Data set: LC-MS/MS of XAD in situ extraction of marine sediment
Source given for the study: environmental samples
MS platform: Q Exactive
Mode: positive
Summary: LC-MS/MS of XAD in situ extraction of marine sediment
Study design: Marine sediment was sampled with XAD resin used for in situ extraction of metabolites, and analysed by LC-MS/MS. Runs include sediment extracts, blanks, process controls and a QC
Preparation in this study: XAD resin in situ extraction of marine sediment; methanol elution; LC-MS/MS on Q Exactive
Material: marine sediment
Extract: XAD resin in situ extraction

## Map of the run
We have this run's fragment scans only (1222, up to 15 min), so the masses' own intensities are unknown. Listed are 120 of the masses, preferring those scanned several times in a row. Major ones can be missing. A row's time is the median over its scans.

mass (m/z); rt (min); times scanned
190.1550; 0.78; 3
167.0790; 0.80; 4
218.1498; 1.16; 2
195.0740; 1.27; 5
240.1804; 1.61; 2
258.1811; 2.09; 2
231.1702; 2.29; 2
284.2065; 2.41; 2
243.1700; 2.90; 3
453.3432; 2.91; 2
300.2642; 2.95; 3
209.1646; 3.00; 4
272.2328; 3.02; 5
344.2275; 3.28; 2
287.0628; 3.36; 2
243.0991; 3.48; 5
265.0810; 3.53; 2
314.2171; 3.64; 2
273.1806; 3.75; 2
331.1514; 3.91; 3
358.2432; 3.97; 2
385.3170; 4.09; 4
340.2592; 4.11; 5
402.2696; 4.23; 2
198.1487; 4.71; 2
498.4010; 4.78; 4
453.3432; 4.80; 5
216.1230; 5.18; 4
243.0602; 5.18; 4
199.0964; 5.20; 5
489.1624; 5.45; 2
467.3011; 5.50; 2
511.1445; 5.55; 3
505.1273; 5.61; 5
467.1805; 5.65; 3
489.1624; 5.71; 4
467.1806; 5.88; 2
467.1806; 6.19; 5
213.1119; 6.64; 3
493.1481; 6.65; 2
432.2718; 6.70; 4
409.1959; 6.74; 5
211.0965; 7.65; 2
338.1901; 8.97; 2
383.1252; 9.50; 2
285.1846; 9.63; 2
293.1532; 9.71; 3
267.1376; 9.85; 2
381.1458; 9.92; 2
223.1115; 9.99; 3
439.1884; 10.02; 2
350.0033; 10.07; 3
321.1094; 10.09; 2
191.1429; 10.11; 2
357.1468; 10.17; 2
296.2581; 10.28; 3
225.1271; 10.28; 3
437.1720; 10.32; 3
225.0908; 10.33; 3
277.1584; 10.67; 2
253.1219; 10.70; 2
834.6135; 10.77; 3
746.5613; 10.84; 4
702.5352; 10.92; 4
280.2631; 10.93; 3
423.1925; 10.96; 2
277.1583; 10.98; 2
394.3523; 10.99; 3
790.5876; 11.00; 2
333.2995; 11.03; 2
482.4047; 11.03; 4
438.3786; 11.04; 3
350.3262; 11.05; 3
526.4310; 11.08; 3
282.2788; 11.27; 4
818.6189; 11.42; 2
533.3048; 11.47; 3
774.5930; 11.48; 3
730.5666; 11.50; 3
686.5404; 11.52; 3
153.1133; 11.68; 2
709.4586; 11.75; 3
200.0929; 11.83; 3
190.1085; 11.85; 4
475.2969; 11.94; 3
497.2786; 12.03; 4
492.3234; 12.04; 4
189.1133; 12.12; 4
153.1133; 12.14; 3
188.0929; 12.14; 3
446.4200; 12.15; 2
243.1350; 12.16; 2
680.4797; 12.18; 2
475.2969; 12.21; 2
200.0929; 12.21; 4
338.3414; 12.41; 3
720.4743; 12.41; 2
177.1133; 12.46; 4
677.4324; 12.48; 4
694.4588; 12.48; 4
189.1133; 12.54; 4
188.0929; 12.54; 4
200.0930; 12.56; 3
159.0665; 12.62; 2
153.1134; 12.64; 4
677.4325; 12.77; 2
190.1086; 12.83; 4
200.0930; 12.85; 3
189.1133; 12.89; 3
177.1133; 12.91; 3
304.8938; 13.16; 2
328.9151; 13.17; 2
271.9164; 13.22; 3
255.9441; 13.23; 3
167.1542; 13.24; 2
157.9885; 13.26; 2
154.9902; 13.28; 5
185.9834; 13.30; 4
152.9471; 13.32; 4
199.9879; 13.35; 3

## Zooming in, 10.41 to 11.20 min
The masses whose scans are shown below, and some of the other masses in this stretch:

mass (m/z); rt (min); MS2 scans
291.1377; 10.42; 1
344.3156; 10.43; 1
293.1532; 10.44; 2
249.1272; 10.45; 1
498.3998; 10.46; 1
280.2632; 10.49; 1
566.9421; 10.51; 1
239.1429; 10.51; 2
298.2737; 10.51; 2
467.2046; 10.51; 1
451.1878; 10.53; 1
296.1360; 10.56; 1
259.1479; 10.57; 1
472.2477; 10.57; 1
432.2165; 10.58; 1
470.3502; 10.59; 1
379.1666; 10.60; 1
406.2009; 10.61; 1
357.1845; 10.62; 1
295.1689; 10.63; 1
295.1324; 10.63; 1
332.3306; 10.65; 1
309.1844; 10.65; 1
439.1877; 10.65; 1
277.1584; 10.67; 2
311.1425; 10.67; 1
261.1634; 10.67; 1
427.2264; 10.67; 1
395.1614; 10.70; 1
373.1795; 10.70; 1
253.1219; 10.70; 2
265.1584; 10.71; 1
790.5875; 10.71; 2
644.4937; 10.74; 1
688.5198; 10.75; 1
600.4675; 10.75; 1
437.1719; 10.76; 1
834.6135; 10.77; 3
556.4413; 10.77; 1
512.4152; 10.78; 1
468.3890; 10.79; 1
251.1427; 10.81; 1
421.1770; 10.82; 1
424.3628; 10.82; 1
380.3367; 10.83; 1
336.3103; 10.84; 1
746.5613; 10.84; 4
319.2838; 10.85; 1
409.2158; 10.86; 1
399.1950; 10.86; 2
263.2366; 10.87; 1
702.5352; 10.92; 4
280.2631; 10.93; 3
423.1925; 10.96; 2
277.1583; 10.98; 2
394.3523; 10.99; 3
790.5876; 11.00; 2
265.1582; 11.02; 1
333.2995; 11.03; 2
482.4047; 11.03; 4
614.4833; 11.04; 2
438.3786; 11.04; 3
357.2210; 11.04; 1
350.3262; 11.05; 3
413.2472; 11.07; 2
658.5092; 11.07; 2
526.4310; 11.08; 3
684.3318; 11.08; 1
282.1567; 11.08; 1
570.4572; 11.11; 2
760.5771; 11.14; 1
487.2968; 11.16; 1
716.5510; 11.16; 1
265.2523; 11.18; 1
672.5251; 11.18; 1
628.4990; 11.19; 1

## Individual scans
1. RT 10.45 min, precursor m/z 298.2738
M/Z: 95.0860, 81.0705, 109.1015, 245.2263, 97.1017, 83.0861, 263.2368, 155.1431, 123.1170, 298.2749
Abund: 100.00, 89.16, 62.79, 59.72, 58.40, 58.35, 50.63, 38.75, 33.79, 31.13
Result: Composition C18H36NO2+; not identified further.

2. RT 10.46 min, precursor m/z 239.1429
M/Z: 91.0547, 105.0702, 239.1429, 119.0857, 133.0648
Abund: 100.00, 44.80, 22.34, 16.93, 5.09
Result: Composition C17H19O+; not identified further.

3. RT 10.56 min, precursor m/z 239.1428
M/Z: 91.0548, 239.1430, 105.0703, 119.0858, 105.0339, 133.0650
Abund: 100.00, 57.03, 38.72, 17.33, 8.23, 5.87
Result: Composition C17H19O+; not identified further.

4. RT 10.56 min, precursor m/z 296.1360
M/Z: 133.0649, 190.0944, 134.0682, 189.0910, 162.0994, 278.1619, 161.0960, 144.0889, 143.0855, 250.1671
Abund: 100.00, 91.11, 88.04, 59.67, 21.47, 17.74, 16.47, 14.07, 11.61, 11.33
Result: Composition C19H19O3+; not identified further. What was isolated is the M+1 isotope of that ion.

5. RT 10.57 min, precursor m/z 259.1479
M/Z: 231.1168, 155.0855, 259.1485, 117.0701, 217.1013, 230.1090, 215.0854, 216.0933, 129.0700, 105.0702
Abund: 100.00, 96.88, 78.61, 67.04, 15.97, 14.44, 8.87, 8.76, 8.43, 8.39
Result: Composition C20H19+; not identified further.

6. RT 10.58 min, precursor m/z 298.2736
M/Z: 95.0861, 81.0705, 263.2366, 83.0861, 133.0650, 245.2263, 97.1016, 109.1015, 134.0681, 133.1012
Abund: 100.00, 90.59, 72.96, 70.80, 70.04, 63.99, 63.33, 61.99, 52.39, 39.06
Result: Composition C18H36NO2+; not identified further.

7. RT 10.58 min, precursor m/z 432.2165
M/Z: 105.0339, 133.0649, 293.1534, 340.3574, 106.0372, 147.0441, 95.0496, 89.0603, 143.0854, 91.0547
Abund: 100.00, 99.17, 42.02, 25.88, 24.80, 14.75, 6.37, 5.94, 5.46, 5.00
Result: Best ion formula, uncertain: C27H30NO4+.

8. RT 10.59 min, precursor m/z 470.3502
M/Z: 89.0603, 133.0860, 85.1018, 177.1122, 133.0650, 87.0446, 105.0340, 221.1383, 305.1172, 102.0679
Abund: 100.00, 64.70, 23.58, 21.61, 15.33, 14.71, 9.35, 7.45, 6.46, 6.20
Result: Low-mass fragments fit 133.0860 C6H13O3+, 89.0603 C4H9O2+, 87.0446 C4H7O2+, 85.1018 C6H13+. Possible markers: 133.0860 (polyethylene glycol unit), 89.0603 (polyethylene glycol unit).

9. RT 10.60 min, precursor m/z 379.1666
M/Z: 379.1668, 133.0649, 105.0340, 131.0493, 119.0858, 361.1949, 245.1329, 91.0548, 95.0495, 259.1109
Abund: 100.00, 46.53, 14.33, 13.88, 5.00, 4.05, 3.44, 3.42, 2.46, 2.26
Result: Likely formula C25H24O2 ([M+Na]+, ion C25H24NaO2+). Another ion of the same compound would help confirm this.

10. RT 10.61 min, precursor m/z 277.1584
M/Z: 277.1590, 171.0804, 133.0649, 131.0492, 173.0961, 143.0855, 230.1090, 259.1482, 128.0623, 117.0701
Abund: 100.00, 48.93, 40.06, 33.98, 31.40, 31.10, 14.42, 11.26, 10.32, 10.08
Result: Losses from the precursor: H2O to 259.1482. Best ion formula, uncertain: C20H21O+.

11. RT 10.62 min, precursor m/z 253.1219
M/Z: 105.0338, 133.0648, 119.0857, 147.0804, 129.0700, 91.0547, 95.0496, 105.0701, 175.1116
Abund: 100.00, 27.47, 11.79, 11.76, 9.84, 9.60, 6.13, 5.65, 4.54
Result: Likely formula C17H16O2 ([M+H]+, ion C17H17O2+). Class: Linear 1,3-diarylpropanoids.

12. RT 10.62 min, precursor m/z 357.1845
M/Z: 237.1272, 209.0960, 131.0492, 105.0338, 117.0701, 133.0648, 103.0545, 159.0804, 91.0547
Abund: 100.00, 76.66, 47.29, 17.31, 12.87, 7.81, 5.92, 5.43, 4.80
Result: Elutes with scan 9, and the two masses fit one molecule, C25H24O2, as [M+Na]+ there and [M+H]+ here. The ion is then C25H25O2+.

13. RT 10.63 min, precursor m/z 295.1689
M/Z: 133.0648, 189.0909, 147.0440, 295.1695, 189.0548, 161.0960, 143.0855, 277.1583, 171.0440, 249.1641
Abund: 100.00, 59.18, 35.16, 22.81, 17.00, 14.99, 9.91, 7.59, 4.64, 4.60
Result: Tentatively 1,4-bis(4-ethylphenyl)butane-1,4-dione, CCc1ccc(C(=O)CCC(=O)c2ccc(CC)cc2)cc1 (C20H22O2, [M+H]+).
Candidates for C20H22O2 [M+H]+, with the chance of each: 1,4-bis(4-ethylphenyl)butane-1,4-dione, CCc1ccc(C(=O)CCC(=O)c2ccc(CC)cc2)cc1, p=65%; none of these, p=35%

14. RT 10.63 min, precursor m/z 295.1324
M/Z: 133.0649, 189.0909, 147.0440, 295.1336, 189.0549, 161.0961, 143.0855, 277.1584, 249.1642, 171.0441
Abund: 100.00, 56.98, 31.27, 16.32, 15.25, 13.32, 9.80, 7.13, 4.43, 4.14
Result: Composition C19H19O3+; not identified further.

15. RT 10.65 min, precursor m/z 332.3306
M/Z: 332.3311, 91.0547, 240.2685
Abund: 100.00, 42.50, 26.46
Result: [M]+ of C23H42N: Benzyl-dimethyl-tetradecylammonium, CCCCCCCCCCCCCC[N+](C)(C)Cc1ccccc1, or an isomer much like it. Class: Benzene and substituted derivatives.

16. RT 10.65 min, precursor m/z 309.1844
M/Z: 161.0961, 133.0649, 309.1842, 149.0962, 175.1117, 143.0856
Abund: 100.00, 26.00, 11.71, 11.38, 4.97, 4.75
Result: Likely formula C21H24O2 ([M+H]+, ion C21H25O2+). Class: Organooxygen compounds.

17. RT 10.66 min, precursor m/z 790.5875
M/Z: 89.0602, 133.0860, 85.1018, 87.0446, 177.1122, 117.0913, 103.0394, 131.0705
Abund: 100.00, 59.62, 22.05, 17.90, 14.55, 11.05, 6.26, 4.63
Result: Likely formula C39H80O14 ([M+NH4]+, ion C39H84NO14+).
Candidates for C39H80O14 [M+NH4]+, with the chance of each: CCCCCCCCCCCCCOCCOCCOCCOCCOCCOCCOCCOCCOCCOCCOCCOCCOCCO, p=45%; CC(C)CCCCCCCCCCOCCOCCOCCOCCOCCOCCOCCOCCOCCOCCOCCOCCOCCO, p=5%; none of these, p=50%

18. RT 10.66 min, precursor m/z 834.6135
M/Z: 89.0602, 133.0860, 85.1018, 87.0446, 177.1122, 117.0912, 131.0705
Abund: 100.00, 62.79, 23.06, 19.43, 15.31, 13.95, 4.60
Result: Tentatively CCCCCCCCCCCCCOCCOCCOCCOCCOCCOCCOCCOCCOCCOCCOCCOCCOCCOCCO or a related isomer (C41H84O15, [M+NH4]+). Class: Organooxygen compounds.
Candidates for C41H84O15 [M+NH4]+, with the chance of each: CCCCCCCCCCCCCOCCOCCOCCOCCOCCOCCOCCOCCOCCOCCOCCOCCOCCOCCO, p=37%; CC(C)CCCCCCCCCCOCCOCCOCCOCCOCCOCCOCCOCCOCCOCCOCCOCCOCCOCCO, p=5%; none of these, p=58%

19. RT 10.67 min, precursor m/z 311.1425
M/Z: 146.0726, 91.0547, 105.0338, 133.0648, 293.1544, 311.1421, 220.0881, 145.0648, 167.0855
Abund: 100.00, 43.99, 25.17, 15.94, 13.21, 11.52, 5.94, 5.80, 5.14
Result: Low-mass fragments fit 145.0648 C10H9O+, 133.0648 C9H9O+, 91.0547 C7H7+. Possible markers: 91.0547 (benzyl or tropylium). Tentative formulas, best first: C23H19O+, score 0.84; C15H23N2O3S+, score 0.16.

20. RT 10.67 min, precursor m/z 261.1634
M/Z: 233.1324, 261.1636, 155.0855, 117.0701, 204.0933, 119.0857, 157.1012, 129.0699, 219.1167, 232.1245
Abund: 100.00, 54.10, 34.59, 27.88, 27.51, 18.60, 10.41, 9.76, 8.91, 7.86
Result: Composition C20H21+; not identified further.

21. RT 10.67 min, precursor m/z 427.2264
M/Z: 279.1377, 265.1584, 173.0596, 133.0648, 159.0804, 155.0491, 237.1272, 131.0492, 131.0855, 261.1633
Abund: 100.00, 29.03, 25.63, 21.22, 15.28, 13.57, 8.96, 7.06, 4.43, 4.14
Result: Low-mass fragments fit 133.0648 C9H9O+, 131.0492 C9H7O+.

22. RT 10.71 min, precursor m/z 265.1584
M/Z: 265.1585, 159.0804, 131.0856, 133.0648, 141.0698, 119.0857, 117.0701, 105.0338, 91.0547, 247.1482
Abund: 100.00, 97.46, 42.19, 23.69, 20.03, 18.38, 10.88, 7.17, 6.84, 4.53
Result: Likely formula C19H20O ([M+H]+, ion C19H21O+).

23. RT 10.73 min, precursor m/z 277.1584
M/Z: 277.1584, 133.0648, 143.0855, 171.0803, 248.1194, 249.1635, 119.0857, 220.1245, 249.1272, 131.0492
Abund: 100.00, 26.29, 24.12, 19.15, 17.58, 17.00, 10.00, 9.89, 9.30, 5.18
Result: Comes out with scan 13, and together they fit one molecule, C20H22O2, as [M+H]+ there and [M+H-H2O]+ here. That would make the ion C20H21O+.

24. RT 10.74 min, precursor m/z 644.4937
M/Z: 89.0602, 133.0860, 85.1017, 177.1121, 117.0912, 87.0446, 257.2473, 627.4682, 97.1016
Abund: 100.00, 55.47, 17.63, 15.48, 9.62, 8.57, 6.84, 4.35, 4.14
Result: Tentatively CCCCCCCCCCCCOCCOCCOCCOCCOCCOCCOCCOCCOCCOCCO or a related isomer (C32H66O11, [M+NH4]+). Class: Organooxygen compounds.

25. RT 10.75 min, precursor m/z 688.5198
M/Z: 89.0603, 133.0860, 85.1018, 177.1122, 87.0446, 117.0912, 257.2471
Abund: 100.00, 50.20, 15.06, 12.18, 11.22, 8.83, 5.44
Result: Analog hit: Polidocanol | CCCCCCCCCCCCOCCOCCOCCOCCOCCOCCOCCOCCOCCO | [M+NH4]+ | delta +88.0524 | +C4H8O2. That gives C34H70O12 ([M+NH4]+). The link is tentative.

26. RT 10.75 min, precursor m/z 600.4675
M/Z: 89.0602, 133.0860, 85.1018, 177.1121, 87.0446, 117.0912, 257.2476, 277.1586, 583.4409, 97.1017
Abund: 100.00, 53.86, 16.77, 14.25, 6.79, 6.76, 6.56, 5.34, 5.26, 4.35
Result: Likely formula C30H62O10 ([M+NH4]+, ion C30H66NO10+). Class: Organooxygen compounds.
Candidates for C30H62O10 [M+NH4]+, with the chance of each: CCCCCCCCCCOCC(C)OCC(C)OCCOCCOCCOCCOCCOCCOCCO, p=51%; Polidocanol, CCCCCCCCCCCCOCCOCCOCCOCCOCCOCCOCCOCCOCCO, p=3%; none of these, p=46%

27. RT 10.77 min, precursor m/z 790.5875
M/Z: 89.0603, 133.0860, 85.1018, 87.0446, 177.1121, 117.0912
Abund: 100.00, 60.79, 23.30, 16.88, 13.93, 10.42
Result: Likely formula C39H80O14 ([M+NH4]+, ion C39H84NO14+).
Candidates for C39H80O14 [M+NH4]+, with the chance of each: CCCCCCCCCCCCCOCCOCCOCCOCCOCCOCCOCCOCCOCCOCCOCCOCCOCCO, p=45%; CC(C)CCCCCCCCCCOCCOCCOCCOCCOCCOCCOCCOCCOCCOCCOCCOCCOCCO, p=5%; none of these, p=50%

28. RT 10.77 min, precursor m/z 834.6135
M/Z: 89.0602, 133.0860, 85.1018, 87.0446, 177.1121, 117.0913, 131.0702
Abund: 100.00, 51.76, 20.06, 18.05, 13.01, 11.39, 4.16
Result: Tentatively CCCCCCCCCCCCCOCCOCCOCCOCCOCCOCCOCCOCCOCCOCCOCCOCCOCCOCCO or a related isomer (C41H84O15, [M+NH4]+). Class: Organooxygen compounds.
Candidates for C41H84O15 [M+NH4]+, with the chance of each: CCCCCCCCCCCCCOCCOCCOCCOCCOCCOCCOCCOCCOCCOCCOCCOCCOCCOCCO, p=37%; CC(C)CCCCCCCCCCOCCOCCOCCOCCOCCOCCOCCOCCOCCOCCOCCOCCOCCOCCO, p=5%; none of these, p=58%

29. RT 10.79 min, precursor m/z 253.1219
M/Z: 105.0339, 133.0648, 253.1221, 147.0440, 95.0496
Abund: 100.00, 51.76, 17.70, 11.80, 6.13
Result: Likely formula C17H16O2 ([M+H]+, ion C17H17O2+).

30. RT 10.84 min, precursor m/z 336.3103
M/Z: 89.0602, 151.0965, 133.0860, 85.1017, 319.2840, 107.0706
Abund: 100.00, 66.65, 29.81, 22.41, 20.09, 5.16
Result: Losses from the precursor: NH3 to 319.2840. [M+NH4]+ of C18H38O4; probably Triethylene Glycol Monododecyl Ether, CCCCCCCCCCCCOCCOCCOCCO or a near isomer. Class: Organooxygen compounds.

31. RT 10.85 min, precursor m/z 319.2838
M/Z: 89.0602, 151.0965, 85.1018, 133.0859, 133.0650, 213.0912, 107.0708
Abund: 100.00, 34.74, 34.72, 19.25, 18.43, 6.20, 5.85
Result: Elutes with scan 30, and together they fit one molecule, C18H38O4, as [M+NH4]+ there and [M+H]+ here. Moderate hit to Triethylene Glycol Monododecyl Ether, CCCCCCCCCCCCOCCOCCOCCO; C18H38O4 as [M+H]+. The formula is firmer than the structure. Branching and double-bond position are not determined by this spectrum.

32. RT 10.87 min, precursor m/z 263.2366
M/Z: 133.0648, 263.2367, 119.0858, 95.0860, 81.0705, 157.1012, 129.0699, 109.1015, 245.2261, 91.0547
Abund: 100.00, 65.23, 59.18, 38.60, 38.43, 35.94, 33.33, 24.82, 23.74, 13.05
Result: Losses from the precursor: H2O to 245.2261. Composition C18H31O+; not identified further. Class: Fatty Acyls.

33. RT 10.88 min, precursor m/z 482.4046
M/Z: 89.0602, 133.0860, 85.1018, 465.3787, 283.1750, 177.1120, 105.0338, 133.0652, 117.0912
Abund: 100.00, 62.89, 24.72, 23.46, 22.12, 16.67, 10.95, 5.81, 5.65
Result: Likely formula C25H52O7 ([M+NH4]+, ion C25H56NO7+). Class: Organooxygen compounds.

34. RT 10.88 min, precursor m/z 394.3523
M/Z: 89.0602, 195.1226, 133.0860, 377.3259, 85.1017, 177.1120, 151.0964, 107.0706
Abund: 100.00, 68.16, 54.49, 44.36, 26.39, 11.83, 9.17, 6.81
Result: Likely formula C21H44O5 ([M+NH4]+, ion C21H48NO5+). Class: Organooxygen compounds.
Candidates for C21H44O5 [M+NH4]+, with the chance of each: 2-[2-[2-(2-tridecoxyethoxy)ethoxy]ethoxy]ethanol, CCCCCCCCCCCCCOCCOCCOCCOCCO, p=13%; 2-[2-[2-(2-tridecan-7-yloxyethoxy)ethoxy]ethoxy]ethanol, CCCCCCC(CCCCCC)OCCOCCOCCOCCO, p=6%; CCCCCCCCCCCC(C)OCCOCCOCCOCCO (in silico), p=4%; none of these, p=77%

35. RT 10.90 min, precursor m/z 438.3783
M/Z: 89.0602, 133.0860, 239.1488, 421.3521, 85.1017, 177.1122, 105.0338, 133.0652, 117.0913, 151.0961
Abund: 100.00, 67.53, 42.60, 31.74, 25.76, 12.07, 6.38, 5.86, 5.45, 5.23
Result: Likely formula C23H48O6 ([M+NH4]+, ion C23H52NO6+). Class: Organooxygen compounds.

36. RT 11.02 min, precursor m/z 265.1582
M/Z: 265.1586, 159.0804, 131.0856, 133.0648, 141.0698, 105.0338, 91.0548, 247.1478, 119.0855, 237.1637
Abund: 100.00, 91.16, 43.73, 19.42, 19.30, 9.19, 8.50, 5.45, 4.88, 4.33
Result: Composition C19H21O+; not identified further.

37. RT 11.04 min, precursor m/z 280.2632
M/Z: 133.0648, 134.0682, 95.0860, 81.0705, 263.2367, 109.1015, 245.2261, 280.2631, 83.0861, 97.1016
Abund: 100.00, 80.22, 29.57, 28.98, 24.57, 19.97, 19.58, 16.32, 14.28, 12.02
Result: Losses from the precursor: NH3 to 263.2367, H2O + NH3 to 245.2261. Composition C18H34NO+; not identified further.

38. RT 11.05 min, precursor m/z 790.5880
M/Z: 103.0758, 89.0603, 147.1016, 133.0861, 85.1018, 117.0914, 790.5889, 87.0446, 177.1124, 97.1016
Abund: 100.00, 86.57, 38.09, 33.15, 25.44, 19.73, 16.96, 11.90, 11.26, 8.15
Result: Tentatively CCCCCCCCCCCCCOCCOCCOCCOCCOCCOCCOCCOCCOCCOCCOCCOCCOCCO or a related isomer (C39H80O14, [M+NH4]+). Class: Organooxygen compounds.
Candidates for C39H80O14 [M+NH4]+, with the chance of each: CCCCCCCCCCCCCOCCOCCOCCOCCOCCOCCOCCOCCOCCOCCOCCOCCOCCO, p=10%; none of these, p=90%

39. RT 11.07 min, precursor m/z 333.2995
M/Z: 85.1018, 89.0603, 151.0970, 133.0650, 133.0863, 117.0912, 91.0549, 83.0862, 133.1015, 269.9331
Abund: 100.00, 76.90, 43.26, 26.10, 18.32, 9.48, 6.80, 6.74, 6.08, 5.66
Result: Composition C19H41O4+; not identified further. Class: Organooxygen compounds.

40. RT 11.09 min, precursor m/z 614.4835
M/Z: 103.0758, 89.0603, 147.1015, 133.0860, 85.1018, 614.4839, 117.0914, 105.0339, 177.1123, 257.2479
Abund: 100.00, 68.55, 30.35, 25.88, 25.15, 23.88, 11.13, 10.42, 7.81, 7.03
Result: Likely formula C31H64O10 ([M+NH4]+, ion C31H68NO10+). Class: Organooxygen compounds.
Candidates for C31H64O10 [M+NH4]+, with the chance of each: CCCCCCCCCCCCOCCOCCOCCOCCOCCOCCOCCOCCOCCOC, p=53%; none of these, p=47%

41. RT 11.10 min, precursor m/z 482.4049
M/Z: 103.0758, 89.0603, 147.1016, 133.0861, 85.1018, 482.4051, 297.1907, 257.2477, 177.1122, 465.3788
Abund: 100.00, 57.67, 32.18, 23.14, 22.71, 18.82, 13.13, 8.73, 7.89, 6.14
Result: Tentatively CCCCCCCCCCCCOCCOCCOCCOCCOCCOCCOC or a related isomer (C25H52O7, [M+NH4]+). Class: Organooxygen compounds.

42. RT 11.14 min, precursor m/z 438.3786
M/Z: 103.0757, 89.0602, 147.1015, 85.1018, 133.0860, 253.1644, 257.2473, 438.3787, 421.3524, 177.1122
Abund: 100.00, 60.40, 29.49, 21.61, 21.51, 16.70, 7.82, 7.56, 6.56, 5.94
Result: [M+NH4]+ of C23H48O6; probably CCCCCCCCCCCCOCCOCCOCCOCCOCCOC or a near isomer. Class: Organooxygen compounds.

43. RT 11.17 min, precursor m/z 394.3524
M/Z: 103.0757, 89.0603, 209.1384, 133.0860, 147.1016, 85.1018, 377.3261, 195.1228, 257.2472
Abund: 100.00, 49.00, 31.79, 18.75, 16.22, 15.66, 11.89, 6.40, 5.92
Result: Likely formula C21H44O5 ([M+NH4]+, ion C21H48NO5+). Class: Organooxygen compounds.
Candidates for C21H44O5 [M+NH4]+, with the chance of each: 1-[2-[2-[2-(2-methoxyethoxy)ethoxy]ethoxy]ethoxy]dodecane, CCCCCCCCCCCCOCCOCCOCCOCCOC, p=43%; none of these, p=57%

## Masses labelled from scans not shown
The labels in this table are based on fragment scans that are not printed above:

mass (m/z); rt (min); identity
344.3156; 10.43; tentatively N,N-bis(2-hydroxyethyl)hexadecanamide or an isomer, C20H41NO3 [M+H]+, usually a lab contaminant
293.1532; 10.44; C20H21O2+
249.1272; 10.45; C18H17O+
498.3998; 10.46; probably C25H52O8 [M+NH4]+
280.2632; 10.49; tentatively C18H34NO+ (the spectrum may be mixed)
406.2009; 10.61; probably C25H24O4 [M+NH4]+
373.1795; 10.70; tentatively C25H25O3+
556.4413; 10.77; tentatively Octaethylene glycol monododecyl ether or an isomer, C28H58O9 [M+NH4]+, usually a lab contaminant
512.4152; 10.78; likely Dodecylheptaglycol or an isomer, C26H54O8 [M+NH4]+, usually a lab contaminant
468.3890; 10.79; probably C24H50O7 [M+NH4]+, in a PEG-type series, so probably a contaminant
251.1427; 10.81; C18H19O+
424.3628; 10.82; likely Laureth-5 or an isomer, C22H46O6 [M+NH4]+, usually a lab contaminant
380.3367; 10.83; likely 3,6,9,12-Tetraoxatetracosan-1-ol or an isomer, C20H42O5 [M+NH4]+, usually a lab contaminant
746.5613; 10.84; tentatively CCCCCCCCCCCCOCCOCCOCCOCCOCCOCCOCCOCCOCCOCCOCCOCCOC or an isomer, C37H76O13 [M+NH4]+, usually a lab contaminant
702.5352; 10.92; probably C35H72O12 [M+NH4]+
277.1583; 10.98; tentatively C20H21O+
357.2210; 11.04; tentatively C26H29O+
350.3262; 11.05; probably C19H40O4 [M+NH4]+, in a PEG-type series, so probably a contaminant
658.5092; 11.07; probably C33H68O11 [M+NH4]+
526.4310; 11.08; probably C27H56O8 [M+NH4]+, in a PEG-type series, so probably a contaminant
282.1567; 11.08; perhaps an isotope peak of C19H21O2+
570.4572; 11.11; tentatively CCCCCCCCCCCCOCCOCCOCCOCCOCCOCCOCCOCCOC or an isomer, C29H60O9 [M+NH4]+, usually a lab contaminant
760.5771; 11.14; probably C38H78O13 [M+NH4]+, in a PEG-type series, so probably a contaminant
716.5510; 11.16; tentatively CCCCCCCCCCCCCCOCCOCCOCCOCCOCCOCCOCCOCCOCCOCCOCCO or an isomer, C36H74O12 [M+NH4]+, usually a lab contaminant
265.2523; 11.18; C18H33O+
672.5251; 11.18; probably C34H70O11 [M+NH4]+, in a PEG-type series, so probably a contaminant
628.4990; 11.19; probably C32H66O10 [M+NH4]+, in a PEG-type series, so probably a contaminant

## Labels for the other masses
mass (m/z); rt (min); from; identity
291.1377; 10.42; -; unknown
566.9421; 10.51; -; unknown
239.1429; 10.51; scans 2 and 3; C17H19O+
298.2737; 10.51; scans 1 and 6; C18H36NO2+
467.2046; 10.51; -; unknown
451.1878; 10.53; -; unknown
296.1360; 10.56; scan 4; perhaps an isotope peak of C19H19O3+
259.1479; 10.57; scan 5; C20H19+
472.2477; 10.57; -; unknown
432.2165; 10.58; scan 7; tentatively C27H30NO4+
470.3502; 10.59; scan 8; unknown
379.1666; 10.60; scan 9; probably C25H24O2 [M+Na]+
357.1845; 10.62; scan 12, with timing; probably [M+H]+ of the molecule that gives 379.1666 (C25H24O2)
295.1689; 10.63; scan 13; tentatively 1,4-bis(4-ethylphenyl)butane-1,4-dione, C20H22O2 [M+H]+
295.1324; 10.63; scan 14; C19H19O3+
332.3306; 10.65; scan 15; Benzyl-dimethyl-tetradecylammonium or an isomer, C23H42N [M]+, usually a lab contaminant
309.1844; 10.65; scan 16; probably C21H24O2 [M+H]+
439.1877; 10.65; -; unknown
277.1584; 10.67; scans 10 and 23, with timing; probably [M+H-H2O]+ of the molecule that gives 295.1689 (tentatively 1,4-bis(4-ethylphenyl)butane-1,4-dione)
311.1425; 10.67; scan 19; unknown
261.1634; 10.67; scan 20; C20H21+
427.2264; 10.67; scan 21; unknown
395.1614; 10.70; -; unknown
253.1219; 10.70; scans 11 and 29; probably C17H16O2 [M+H]+
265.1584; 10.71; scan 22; probably C19H20O [M+H]+
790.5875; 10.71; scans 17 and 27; probably C39H80O14 [M+NH4]+
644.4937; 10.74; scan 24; tentatively CCCCCCCCCCCCOCCOCCOCCOCCOCCOCCOCCOCCOCCOCCO or an isomer, C32H66O11 [M+NH4]+, usually a lab contaminant
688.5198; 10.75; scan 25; probably C34H70O12 [M+NH4]+, in a PEG-type series, so probably a contaminant
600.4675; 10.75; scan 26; probably C30H62O10 [M+NH4]+, in a PEG-type series, so probably a contaminant
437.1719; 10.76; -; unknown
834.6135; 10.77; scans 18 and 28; tentatively CCCCCCCCCCCCCOCCOCCOCCOCCOCCOCCOCCOCCOCCOCCOCCOCCOCCOCCO or an isomer, C41H84O15 [M+NH4]+, usually a lab contaminant
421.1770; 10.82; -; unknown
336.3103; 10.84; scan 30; likely Triethylene Glycol Monododecyl Ether or an isomer, C18H38O4 [M+NH4]+, usually a lab contaminant
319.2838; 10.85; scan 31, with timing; probably [M+H]+ of the molecule that gives 336.3103 (likely Triethylene Glycol Monododecyl Ether or an isomer), usually a lab contaminant
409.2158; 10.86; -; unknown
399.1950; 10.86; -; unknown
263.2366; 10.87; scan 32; C18H31O+
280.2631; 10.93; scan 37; probably C18H34NO+
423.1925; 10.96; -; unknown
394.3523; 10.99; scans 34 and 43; probably C21H44O5 [M+NH4]+, in a PEG-type series, so probably a contaminant
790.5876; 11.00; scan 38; tentatively CCCCCCCCCCCCCOCCOCCOCCOCCOCCOCCOCCOCCOCCOCCOCCOCCOCCO or an isomer, C39H80O14 [M+NH4]+, usually a lab contaminant
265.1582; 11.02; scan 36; C19H21O+
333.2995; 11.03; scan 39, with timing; probably [M+H]+ of the molecule that gives 350.3262 (C19H40O4), in a PEG-type series, so probably a contaminant
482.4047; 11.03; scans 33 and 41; tentatively CCCCCCCCCCCCOCCOCCOCCOCCOCCOCCOC or an isomer, C25H52O7 [M+NH4]+, usually a lab contaminant
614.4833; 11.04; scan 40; probably C31H64O10 [M+NH4]+
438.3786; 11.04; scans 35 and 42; likely CCCCCCCCCCCCOCCOCCOCCOCCOCCOC or an isomer, C23H48O6 [M+NH4]+, usually a lab contaminant
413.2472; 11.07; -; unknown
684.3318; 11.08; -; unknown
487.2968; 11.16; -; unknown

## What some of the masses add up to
- At 10.60 min, 2 masses probably come from one molecule, C25H24O2: 379.1666 [M+Na]+ and 357.1845 [M+H]+.
- At 10.63 min, 2 masses probably come from one molecule, tentatively 1,4-bis(4-ethylphenyl)butane-1,4-dione (C20H22O2): 295.1689 [M+H]+ and 277.1584 [M+H-H2O]+.
- At 10.84 min, 2 masses probably come from one molecule, likely Triethylene Glycol Monododecyl Ether or an isomer (C18H38O4), usually a lab contaminant: 336.3103 [M+NH4]+ and 319.2838 [M+H]+.
- At 11.05 min, 2 masses probably come from one molecule, C19H40O4, in a PEG-type series, so probably a contaminant: 350.3262 [M+NH4]+ and 333.2995 [M+H]+.